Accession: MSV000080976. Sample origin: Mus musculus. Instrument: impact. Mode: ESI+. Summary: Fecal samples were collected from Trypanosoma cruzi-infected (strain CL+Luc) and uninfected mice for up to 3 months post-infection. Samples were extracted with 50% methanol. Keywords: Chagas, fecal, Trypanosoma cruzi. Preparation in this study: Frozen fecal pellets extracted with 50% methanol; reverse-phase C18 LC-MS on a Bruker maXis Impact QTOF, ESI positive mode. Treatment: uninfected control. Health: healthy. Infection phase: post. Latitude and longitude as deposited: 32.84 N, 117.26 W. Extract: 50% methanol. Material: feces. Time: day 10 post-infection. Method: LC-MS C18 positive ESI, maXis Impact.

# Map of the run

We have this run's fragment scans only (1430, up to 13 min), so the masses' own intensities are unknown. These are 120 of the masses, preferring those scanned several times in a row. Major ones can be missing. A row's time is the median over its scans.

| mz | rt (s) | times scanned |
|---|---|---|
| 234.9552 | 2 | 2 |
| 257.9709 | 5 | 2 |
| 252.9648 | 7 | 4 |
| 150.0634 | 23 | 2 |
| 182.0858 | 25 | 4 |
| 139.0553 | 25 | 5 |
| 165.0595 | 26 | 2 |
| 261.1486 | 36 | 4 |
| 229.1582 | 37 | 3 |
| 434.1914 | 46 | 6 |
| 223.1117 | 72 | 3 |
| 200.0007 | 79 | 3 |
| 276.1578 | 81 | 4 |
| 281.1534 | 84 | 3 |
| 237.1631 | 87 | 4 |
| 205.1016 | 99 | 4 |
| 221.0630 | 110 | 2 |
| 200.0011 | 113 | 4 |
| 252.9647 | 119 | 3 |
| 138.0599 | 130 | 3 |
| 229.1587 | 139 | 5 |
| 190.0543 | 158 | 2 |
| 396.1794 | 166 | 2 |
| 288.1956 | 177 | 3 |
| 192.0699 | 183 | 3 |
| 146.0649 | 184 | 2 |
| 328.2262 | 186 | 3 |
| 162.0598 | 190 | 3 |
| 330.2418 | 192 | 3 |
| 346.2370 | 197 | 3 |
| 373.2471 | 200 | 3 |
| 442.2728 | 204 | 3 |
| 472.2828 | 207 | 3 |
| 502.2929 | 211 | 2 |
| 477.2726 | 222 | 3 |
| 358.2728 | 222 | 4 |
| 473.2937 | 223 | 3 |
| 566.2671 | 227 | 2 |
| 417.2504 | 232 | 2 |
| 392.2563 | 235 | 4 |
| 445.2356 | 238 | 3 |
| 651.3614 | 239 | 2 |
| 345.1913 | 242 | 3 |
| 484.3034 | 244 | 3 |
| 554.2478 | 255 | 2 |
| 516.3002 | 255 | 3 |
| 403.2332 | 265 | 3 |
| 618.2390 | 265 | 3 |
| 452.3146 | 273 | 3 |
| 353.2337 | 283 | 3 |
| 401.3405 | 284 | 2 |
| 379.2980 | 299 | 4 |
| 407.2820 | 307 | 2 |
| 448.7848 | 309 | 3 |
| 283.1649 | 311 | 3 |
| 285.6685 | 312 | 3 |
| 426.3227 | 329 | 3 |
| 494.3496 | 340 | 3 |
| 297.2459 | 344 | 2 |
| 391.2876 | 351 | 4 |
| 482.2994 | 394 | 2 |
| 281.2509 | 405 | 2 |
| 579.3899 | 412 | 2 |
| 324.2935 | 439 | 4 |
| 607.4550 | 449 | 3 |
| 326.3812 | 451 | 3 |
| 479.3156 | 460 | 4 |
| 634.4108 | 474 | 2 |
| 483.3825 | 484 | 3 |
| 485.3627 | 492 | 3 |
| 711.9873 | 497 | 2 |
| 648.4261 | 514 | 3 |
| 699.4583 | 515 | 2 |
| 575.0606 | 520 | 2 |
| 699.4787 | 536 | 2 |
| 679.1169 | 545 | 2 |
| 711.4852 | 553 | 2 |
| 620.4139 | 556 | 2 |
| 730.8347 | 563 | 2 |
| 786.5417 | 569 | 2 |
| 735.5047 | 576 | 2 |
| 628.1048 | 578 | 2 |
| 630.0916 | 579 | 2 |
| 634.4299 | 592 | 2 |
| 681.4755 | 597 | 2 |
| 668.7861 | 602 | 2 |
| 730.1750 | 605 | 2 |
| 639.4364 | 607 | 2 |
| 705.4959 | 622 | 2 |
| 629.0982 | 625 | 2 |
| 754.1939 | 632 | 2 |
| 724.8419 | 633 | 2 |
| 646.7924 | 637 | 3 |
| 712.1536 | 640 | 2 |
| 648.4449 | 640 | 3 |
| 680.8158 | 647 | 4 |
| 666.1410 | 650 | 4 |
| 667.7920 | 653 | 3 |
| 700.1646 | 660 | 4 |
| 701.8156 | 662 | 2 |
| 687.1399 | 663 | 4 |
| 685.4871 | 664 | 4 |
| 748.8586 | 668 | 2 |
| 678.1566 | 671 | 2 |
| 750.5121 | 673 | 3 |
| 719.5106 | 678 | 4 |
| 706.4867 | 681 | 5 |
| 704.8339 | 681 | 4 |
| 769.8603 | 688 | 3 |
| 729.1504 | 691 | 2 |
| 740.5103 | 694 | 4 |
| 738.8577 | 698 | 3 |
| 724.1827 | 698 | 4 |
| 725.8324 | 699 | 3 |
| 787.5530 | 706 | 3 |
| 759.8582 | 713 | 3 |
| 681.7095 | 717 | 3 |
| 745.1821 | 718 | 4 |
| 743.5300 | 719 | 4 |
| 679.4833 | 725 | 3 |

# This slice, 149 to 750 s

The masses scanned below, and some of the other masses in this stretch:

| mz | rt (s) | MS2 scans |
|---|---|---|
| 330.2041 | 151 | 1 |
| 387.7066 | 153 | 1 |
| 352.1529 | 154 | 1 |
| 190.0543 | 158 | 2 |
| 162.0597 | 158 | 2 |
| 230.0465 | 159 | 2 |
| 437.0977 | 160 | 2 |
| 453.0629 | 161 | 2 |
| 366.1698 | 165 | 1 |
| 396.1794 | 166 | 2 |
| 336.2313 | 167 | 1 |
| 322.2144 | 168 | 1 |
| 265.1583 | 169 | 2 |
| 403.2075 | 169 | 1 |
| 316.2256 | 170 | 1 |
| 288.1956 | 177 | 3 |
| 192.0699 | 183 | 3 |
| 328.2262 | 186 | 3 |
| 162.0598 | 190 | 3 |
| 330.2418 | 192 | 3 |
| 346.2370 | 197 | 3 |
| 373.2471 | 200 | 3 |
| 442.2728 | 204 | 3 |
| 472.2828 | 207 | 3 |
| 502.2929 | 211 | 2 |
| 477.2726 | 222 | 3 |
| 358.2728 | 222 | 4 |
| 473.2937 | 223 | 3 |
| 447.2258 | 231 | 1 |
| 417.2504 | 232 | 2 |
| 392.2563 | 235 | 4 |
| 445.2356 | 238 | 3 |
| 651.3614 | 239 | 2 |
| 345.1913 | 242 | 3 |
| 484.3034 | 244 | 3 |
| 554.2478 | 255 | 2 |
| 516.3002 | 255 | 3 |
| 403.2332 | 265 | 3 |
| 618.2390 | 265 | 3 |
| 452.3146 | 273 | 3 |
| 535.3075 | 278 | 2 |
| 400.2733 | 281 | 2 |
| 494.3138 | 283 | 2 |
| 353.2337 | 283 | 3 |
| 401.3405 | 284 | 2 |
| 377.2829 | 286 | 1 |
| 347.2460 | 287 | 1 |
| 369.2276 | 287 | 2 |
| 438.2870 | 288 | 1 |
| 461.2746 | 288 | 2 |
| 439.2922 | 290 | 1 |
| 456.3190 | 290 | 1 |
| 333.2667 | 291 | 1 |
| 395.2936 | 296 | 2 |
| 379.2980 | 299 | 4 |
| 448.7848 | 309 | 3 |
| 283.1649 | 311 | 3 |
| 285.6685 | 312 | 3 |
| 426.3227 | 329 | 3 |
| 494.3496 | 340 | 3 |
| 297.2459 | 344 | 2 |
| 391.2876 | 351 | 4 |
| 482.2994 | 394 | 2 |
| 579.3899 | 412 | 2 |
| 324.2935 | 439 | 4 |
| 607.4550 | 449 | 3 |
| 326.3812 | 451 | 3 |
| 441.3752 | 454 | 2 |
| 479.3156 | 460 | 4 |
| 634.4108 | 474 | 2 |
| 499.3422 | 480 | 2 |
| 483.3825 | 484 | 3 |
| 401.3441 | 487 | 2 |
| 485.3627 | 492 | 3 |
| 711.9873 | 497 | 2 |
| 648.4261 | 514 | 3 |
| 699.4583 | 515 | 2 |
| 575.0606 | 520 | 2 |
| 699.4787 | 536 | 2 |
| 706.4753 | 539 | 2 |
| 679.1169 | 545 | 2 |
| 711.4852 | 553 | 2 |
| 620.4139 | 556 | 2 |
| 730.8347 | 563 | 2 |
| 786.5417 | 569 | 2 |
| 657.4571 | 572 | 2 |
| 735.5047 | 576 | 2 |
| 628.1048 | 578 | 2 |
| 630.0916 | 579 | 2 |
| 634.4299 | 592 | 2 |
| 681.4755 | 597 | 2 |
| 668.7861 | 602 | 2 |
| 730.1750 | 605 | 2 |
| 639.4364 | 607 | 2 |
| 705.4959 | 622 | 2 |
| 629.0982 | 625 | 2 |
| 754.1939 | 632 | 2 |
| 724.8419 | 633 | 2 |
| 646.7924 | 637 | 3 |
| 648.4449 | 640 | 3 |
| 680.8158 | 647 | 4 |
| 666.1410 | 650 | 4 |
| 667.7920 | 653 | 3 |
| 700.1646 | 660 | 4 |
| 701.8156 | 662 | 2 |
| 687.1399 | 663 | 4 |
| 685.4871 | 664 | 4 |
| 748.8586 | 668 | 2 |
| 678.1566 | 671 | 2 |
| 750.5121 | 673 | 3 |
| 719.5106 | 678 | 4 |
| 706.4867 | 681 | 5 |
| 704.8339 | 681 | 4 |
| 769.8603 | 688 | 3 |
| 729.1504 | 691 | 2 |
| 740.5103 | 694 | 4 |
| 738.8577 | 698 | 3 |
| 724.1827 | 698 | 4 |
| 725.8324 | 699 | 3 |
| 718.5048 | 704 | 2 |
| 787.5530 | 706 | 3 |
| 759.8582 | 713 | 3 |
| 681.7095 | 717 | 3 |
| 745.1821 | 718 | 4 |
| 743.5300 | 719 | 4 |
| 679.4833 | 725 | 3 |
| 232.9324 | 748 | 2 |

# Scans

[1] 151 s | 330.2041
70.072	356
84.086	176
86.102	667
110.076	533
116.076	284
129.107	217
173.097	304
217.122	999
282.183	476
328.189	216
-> Ion C15H28N3O5+, likely [M+H]+ of C15H27N3O5; structure open. Much of the strong signal is not assigned to this ion.

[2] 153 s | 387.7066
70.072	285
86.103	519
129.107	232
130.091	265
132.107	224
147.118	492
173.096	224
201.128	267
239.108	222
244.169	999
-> Low-mass fragments fit 147.118 C11H15+.

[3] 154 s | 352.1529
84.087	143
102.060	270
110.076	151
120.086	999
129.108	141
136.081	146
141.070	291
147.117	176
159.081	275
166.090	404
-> Ion C16H22N3O6+, likely [M+H]+ of C16H21N3O6; structure open.

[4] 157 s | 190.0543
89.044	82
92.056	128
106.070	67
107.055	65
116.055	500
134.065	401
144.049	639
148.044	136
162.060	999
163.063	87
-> Likely metal adduct ion.

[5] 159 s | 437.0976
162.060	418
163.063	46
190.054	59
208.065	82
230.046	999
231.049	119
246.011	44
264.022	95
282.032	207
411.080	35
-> Best ion formula, uncertain: C20H18N2NaO8+.
Fragment ions: 230.046 = C12H8NO4+

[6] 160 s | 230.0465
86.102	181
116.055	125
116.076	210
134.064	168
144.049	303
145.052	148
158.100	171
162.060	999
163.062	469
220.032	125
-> Ion C7H13NNaO4S+, likely [M+Na]+ of C7H13NO4S; structure open. This ion alone may not settle the call.
Fragment ions: 162.060 = C6H12NO2S+ (CHNaO2 lost); 144.049 = C6H10NOS+ (CH3NaO3 lost); 134.064 = C5H12NOS+ (C2HNaO3 lost); 116.055 = C5H10NS+

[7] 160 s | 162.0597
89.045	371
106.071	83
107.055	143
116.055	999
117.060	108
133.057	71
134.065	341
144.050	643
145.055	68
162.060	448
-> Ion C6H12NO2S+, likely [M+H]+ of C6H11NO2S; structure open. This scan alone may not settle the call.
Fragment ions: 162.060 = C6H12NO2S+ precursor; 144.050 = C6H10NOS+ (H2O lost); 134.065 = C5H12NOS+ (CO lost); 116.055 = C5H10NS+ (CH2O2 lost)

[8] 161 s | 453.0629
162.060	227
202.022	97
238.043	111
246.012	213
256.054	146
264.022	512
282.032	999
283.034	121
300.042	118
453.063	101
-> Candidate ion formulas, none certain: C18H17N2O10S+, score 0.26.

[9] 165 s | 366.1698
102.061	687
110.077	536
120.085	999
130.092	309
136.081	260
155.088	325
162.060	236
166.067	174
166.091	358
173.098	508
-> Best ion formula, uncertain: C17H24N3O6+. Much of the strong signal is not assigned to this ion.

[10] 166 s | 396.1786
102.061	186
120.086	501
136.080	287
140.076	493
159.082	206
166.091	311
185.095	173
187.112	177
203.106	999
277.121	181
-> Ion C18H26N3O7+, likely [M+H]+ of C18H25N3O7; structure open.

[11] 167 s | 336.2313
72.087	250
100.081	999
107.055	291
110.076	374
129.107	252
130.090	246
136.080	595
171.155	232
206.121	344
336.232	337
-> Best ion formula, uncertain: C18H30N3O3+. This scan alone may not settle the call. Much of the strong signal is not assigned to this ion.

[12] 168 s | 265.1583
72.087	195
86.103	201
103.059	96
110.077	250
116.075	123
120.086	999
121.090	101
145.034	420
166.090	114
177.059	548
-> Ion C14H21N2O3+, likely [M+H]+ of C14H20N2O3; structure open. Much of the strong signal is not assigned to this ion.

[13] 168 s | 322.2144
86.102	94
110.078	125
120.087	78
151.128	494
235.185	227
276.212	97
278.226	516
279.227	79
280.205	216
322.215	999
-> Mass differences fit C2H2O to 280.205, CO2 to 278.226.

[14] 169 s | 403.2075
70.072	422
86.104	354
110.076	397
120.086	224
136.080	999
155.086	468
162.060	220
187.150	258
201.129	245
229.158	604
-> No annotation.

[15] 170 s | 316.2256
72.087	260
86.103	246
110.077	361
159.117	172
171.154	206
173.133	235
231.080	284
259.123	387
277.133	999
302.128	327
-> Best ion formula, uncertain: C15H30N3O4+. This scan alone may not settle the call. Much of the strong signal is not assigned to this ion.

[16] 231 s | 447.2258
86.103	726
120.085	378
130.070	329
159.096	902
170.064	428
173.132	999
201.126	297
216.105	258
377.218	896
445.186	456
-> Candidate ion formulas, none certain: C26H31N4OS+, score 0.09.

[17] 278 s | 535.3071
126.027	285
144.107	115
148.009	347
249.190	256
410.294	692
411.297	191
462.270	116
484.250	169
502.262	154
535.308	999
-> Best ion formula, uncertain: C25H47N2O8S+.
Fragment ions: 535.308 = C25H47N2O8S+ precursor; 249.190 = C13H29O2S+
Chance of each structure for C25H46N2O8S [M+H]+: C[N+](C)(C)CC(CC(=O)[O-])OC(=O)CCCCCCCC=CCCCCCC(=O)NCCS(=O)(=O)O (in silico) (0.22); none of these (0.78)

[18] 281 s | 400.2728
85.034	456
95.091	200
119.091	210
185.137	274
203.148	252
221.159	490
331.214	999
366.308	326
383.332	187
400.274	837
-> Composition C21H38NO6+; not identified further. Much of the strong signal is not assigned to this ion.

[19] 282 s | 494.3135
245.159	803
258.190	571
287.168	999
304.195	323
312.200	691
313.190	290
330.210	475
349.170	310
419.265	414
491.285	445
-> Best ion formula, uncertain: C27H44NO7+. This spectrum alone may not be enough to confirm it.

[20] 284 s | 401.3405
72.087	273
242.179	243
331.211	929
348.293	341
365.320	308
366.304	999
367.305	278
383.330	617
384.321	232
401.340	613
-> Ion C22H45N2O4+, likely [M+H]+ of C22H44N2O4; structure open.

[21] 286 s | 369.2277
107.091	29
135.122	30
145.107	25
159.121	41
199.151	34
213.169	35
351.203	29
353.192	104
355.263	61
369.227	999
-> Composition C18H34NaO6+; not identified further. This ion alone may not settle the call.

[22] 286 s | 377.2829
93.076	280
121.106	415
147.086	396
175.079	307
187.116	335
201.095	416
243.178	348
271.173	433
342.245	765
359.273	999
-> Best ion formula, uncertain: C22H37N2O3+. This scan alone may not settle the call. Much of the strong signal is not assigned to this ion.

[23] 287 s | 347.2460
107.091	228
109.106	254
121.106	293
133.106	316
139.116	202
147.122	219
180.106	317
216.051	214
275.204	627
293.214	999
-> Ion C18H35O6+, likely [M+H]+ of C18H34O6; structure open.

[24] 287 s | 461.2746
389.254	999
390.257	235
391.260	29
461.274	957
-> Ion C21H42NaO9+, likely [M+Na]+ of C21H42O9; structure open.
Chance of each structure for C21H42O9 [M+Na]+: CC(O)COC(C)COC(C)COC(C)COC(C)COC(C)COCCC(=O)O (0.24); CC(O)COC(C)COC(C)COC(C)COC(C)COC(C)COC(C)C(=O)O (in silico) (0.11); none of these (0.65)

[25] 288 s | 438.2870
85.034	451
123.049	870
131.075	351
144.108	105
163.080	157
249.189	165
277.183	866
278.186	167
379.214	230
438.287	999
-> Best ion formula, uncertain: C24H40NO6+. This scan alone may not settle the call.

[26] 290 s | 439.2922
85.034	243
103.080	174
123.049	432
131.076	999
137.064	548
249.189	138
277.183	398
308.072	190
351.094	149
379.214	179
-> Appears at about the same time as scan 24, and together they fit one molecule, C21H42O9, as [M+Na]+ there and [M+H]+ here. So this ion is probably C21H43O9+.

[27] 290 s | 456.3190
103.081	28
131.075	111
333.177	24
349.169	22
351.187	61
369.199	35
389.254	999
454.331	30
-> Elutes with scan 24, and the two masses fit one molecule, C21H42O9, as [M+Na]+ there and [M+NH4]+ here. The ion is then C21H46NO9+.
Fragment ions: 389.254 = C20H37O7+

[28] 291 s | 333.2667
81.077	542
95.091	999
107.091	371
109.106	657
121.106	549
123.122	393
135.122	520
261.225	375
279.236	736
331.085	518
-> Ion C18H37O5+, likely [M+H]+ of C18H36O5; structure open. Much of the strong signal is not assigned to this ion.

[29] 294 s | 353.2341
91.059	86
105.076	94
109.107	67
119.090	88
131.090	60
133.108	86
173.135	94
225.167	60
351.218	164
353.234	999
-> Best ion formula, uncertain: C20H33O5+.

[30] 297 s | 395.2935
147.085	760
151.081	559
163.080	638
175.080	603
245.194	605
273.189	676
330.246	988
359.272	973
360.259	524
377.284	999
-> Best ion formula, uncertain: C22H39N2O4+. This scan alone may not settle the call. Much of the strong signal is not assigned to this ion.

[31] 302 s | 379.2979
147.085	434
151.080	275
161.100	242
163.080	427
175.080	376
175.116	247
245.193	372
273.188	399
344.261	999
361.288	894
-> Best ion formula, uncertain: C22H39N2O3+. Much of the strong signal is not assigned to this ion.

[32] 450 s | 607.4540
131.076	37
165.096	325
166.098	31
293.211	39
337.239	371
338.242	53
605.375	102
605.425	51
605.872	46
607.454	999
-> Best ion formula, uncertain: C34H64NaO7+. This scan alone may not settle the call.

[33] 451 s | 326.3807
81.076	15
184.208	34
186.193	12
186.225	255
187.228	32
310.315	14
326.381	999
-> Best ion formula, uncertain: C22H48N+. This scan alone may not settle the call.

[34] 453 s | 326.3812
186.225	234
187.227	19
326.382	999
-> Composition C22H48N+; not identified further. This scan alone may not settle the call.

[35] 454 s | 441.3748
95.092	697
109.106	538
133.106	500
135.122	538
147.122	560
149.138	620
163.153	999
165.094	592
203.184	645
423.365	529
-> Composition C30H49O2+; not identified further. This scan alone may not settle the call. Much of the strong signal is not assigned to this ion.

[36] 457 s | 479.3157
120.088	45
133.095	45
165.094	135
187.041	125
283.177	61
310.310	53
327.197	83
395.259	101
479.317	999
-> Best ion formula, uncertain: C29H44NaO4+.

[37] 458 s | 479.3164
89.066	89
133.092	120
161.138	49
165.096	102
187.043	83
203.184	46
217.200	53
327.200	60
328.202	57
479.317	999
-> Best ion formula, uncertain: C29H44NaO4+. This scan alone may not settle the call.

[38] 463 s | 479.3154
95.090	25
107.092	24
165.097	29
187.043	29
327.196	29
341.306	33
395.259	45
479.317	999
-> Best ion formula, uncertain: C29H44NaO4+. This scan alone may not settle the call.

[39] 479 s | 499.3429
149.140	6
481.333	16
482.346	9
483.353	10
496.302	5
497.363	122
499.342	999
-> Best ion formula, uncertain: C29H48NaO5+. This scan alone may not settle the call.

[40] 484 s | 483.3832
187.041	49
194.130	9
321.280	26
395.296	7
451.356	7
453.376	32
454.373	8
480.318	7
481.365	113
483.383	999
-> Best ion formula, uncertain: C30H52NaO3+. This scan alone may not settle the call.

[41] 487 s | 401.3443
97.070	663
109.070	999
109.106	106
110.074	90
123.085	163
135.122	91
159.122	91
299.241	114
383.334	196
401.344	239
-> Ion C27H45O2+, likely [M+H]+ of C27H44O2; structure open. Much of the strong signal is not assigned to this ion.

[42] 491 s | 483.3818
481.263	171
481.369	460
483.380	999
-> Best ion formula, uncertain: C30H52NaO3+. This scan alone may not settle the call.

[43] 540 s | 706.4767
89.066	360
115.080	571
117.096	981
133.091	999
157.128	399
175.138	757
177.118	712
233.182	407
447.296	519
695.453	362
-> Unknown.

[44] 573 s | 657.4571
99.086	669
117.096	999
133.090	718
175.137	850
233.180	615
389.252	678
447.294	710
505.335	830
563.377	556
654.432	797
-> Best ion formula, uncertain: C34H66NaO10+. This spectrum alone may not be enough to confirm it. Much of the strong signal is not assigned to this ion.

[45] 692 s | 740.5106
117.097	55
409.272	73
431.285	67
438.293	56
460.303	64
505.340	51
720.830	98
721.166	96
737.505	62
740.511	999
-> No confident match or formula.

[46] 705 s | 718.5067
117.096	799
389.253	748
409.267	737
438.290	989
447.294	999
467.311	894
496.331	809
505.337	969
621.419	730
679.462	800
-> Candidate ion formulas, none certain: C38H73NO9P+, score 0.22.

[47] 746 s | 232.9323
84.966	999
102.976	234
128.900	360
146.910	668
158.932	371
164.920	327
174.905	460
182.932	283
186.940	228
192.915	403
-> Likely inorganic or metal-containing ion.

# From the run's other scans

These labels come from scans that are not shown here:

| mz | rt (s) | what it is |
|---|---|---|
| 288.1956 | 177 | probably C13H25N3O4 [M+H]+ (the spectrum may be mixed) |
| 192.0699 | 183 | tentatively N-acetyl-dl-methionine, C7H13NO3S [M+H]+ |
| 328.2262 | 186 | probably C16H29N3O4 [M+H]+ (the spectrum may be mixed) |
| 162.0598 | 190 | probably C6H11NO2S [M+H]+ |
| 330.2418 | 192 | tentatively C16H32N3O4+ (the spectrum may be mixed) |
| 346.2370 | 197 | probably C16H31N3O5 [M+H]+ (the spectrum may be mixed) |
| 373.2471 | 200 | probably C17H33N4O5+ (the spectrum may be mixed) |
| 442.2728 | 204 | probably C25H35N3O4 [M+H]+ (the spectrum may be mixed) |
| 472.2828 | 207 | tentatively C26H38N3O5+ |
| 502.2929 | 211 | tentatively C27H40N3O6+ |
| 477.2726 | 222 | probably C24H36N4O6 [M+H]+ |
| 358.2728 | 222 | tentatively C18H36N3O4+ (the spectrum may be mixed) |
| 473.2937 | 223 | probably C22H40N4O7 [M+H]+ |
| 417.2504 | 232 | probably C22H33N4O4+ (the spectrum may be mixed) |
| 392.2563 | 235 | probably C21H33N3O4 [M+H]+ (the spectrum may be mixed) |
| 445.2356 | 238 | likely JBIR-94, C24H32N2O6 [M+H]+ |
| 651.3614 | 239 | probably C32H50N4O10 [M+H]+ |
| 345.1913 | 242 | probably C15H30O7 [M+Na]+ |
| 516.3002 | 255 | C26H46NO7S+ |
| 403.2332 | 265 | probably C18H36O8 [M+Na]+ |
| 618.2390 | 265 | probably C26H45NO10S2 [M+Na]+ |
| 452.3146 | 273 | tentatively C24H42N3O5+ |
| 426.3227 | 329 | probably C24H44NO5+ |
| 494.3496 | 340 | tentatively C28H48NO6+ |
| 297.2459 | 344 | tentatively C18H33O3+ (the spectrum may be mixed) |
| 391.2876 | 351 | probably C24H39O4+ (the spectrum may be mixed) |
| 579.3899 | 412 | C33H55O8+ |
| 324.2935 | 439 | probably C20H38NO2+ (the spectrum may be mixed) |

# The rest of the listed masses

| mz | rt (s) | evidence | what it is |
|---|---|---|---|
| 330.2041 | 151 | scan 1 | probably C15H27N3O5 [M+H]+ (the spectrum may be mixed) |
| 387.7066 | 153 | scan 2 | unknown |
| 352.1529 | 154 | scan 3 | probably C16H21N3O6 [M+H]+ |
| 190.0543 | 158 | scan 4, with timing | probably [M+H-H2O]+ of the molecule that gives 230.0465 (C7H13NO4S) |
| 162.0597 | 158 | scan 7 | probably C6H11NO2S [M+H]+ |
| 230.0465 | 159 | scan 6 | probably C7H13NO4S [M+Na]+ |
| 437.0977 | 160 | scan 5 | tentatively C20H18N2NaO8+ |
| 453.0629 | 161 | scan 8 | unknown |
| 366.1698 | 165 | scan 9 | tentatively C17H24N3O6+ (the spectrum may be mixed) |
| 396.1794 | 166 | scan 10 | probably C18H25N3O7 [M+H]+ |
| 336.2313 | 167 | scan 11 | tentatively C18H30N3O3+ (the spectrum may be mixed) |
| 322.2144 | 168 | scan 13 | unknown |
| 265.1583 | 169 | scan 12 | probably C14H20N2O3 [M+H]+ (the spectrum may be mixed) |
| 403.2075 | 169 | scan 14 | unknown |
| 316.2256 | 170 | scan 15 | tentatively C15H30N3O4+ (the spectrum may be mixed) |
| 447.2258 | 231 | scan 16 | unknown |
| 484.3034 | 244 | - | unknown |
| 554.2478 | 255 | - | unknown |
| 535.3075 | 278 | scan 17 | tentatively C25H47N2O8S+ |
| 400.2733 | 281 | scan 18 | probably C21H38NO6+ (the spectrum may be mixed) |
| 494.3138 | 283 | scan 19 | tentatively C27H44NO7+ |
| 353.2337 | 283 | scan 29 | tentatively C20H33O5+ |
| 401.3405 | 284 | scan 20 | probably C22H44N2O4 [M+H]+ |
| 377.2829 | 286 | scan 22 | tentatively C22H37N2O3+ (the spectrum may be mixed) |
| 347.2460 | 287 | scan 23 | probably C18H34O6 [M+H]+ |
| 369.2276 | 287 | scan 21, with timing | probably [M+Na]+ of the molecule that gives 347.2460 (C18H34O6) |
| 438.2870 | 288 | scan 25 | tentatively C24H40NO6+ |
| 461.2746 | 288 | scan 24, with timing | probably [M+Na]+ of the molecule that gives 456.3190 (C21H42O9) |
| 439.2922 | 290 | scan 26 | tentatively C21H43O9+ (the spectrum may be mixed) |
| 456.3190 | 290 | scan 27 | probably C21H42O9 [M+NH4]+ |
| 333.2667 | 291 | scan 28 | probably C18H36O5 [M+H]+ (the spectrum may be mixed) |
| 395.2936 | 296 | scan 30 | tentatively C22H39N2O4+ (the spectrum may be mixed) |
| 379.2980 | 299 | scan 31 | tentatively C22H39N2O3+ (the spectrum may be mixed) |
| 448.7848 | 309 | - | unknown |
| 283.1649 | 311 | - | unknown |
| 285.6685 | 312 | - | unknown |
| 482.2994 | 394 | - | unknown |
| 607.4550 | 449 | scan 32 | tentatively C34H64NaO7+ |
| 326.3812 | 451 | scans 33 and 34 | tentatively C22H48N+ |
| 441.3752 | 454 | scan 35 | probably C30H49O2+ (the spectrum may be mixed) |
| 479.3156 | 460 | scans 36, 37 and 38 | tentatively C29H44NaO4+ |
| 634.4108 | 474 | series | probably an ethoxylated polymer, in a series 44.026 Da apart in neutral mass |
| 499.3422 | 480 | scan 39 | tentatively C29H48NaO5+ |
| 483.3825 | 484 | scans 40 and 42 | tentatively C30H52NaO3+ |
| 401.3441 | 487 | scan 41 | probably C27H44O2 [M+H]+ (the spectrum may be mixed) |
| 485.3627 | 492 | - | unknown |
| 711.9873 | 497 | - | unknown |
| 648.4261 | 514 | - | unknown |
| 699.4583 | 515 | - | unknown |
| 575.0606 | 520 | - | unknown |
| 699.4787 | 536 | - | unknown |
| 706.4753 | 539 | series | probably an ethoxylated polymer, in a series 44.026 Da apart in neutral mass |
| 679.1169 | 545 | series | probably an ethoxylated polymer, in a series 44.026 Da apart in neutral mass |
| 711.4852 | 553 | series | probably an ethoxylated polymer, in a series 44.026 Da apart in neutral mass |
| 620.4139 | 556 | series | probably an ethoxylated polymer, in a series 44.026 Da apart in neutral mass |
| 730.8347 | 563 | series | probably an ethoxylated polymer, in a series 44.026 Da apart in neutral mass |
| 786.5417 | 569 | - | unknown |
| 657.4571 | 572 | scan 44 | tentatively C34H66NaO10+ (the spectrum may be mixed), in a PEG-type series, so probably a contaminant |
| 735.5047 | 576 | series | probably an ethoxylated polymer, in a series 44.026 Da apart in neutral mass |
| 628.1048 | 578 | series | probably an ethoxylated polymer, in a series 44.026 Da apart in neutral mass |
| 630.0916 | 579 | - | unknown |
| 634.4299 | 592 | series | probably an ethoxylated polymer, in a series 44.026 Da apart in neutral mass |
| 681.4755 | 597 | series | probably an ethoxylated polymer, in a series 44.026 Da apart in neutral mass |
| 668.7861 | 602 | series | probably an ethoxylated polymer, in a series 44.026 Da apart in neutral mass |
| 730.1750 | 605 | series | probably an ethoxylated polymer, in a series 44.026 Da apart in neutral mass |
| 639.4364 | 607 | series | probably an ethoxylated polymer, in a series 44.026 Da apart in neutral mass |
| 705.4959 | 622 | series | probably an ethoxylated polymer, in a series 44.026 Da apart in neutral mass |
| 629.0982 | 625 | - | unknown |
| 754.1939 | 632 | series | probably an ethoxylated polymer, in a series 44.026 Da apart in neutral mass |
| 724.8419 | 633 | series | probably an ethoxylated polymer, in a series 44.026 Da apart in neutral mass |
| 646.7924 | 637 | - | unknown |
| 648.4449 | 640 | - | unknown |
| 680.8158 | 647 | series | probably an ethoxylated polymer, in a series 44.026 Da apart in neutral mass |
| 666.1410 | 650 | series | probably an ethoxylated polymer, in a series 44.026 Da apart in neutral mass |
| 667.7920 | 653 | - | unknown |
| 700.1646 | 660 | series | probably an ethoxylated polymer, in a series 44.026 Da apart in neutral mass |
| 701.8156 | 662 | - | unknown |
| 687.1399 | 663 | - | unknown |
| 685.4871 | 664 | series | probably an ethoxylated polymer, in a series 44.026 Da apart in neutral mass |
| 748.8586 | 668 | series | probably an ethoxylated polymer, in a series 44.026 Da apart in neutral mass |
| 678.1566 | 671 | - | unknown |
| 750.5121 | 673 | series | probably an ethoxylated polymer, in a series 44.026 Da apart in neutral mass |
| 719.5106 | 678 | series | probably an ethoxylated polymer, in a series 44.026 Da apart in neutral mass |
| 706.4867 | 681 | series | probably an ethoxylated polymer, in a series 44.026 Da apart in neutral mass |
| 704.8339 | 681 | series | probably an ethoxylated polymer, in a series 44.026 Da apart in neutral mass |
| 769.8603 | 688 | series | probably an ethoxylated polymer, in a series 44.026 Da apart in neutral mass |
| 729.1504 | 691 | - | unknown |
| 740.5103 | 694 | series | probably an ethoxylated polymer, in a series 44.026 Da apart in neutral mass |
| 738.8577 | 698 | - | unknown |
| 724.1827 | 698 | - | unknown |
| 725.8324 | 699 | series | probably an ethoxylated polymer, in a series 44.026 Da apart in neutral mass |
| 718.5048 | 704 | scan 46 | unknown |
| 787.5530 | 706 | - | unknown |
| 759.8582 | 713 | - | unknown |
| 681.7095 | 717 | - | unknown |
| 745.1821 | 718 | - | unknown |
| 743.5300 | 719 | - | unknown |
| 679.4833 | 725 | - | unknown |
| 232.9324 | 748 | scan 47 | probably an inorganic or metal-containing ion |

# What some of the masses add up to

- At 159 s, 2 masses probably come from one molecule, C7H13NO4S: 230.0465 [M+Na]+ and 190.0543 [M+H-H2O]+.
- At 287 s, 2 masses probably come from one molecule, C18H34O6: 347.2460 [M+H]+ and 369.2276 [M+Na]+.
- At 290 s, 2 masses probably come from one molecule, C21H42O9: 456.3190 [M+NH4]+ and 461.2746 [M+Na]+.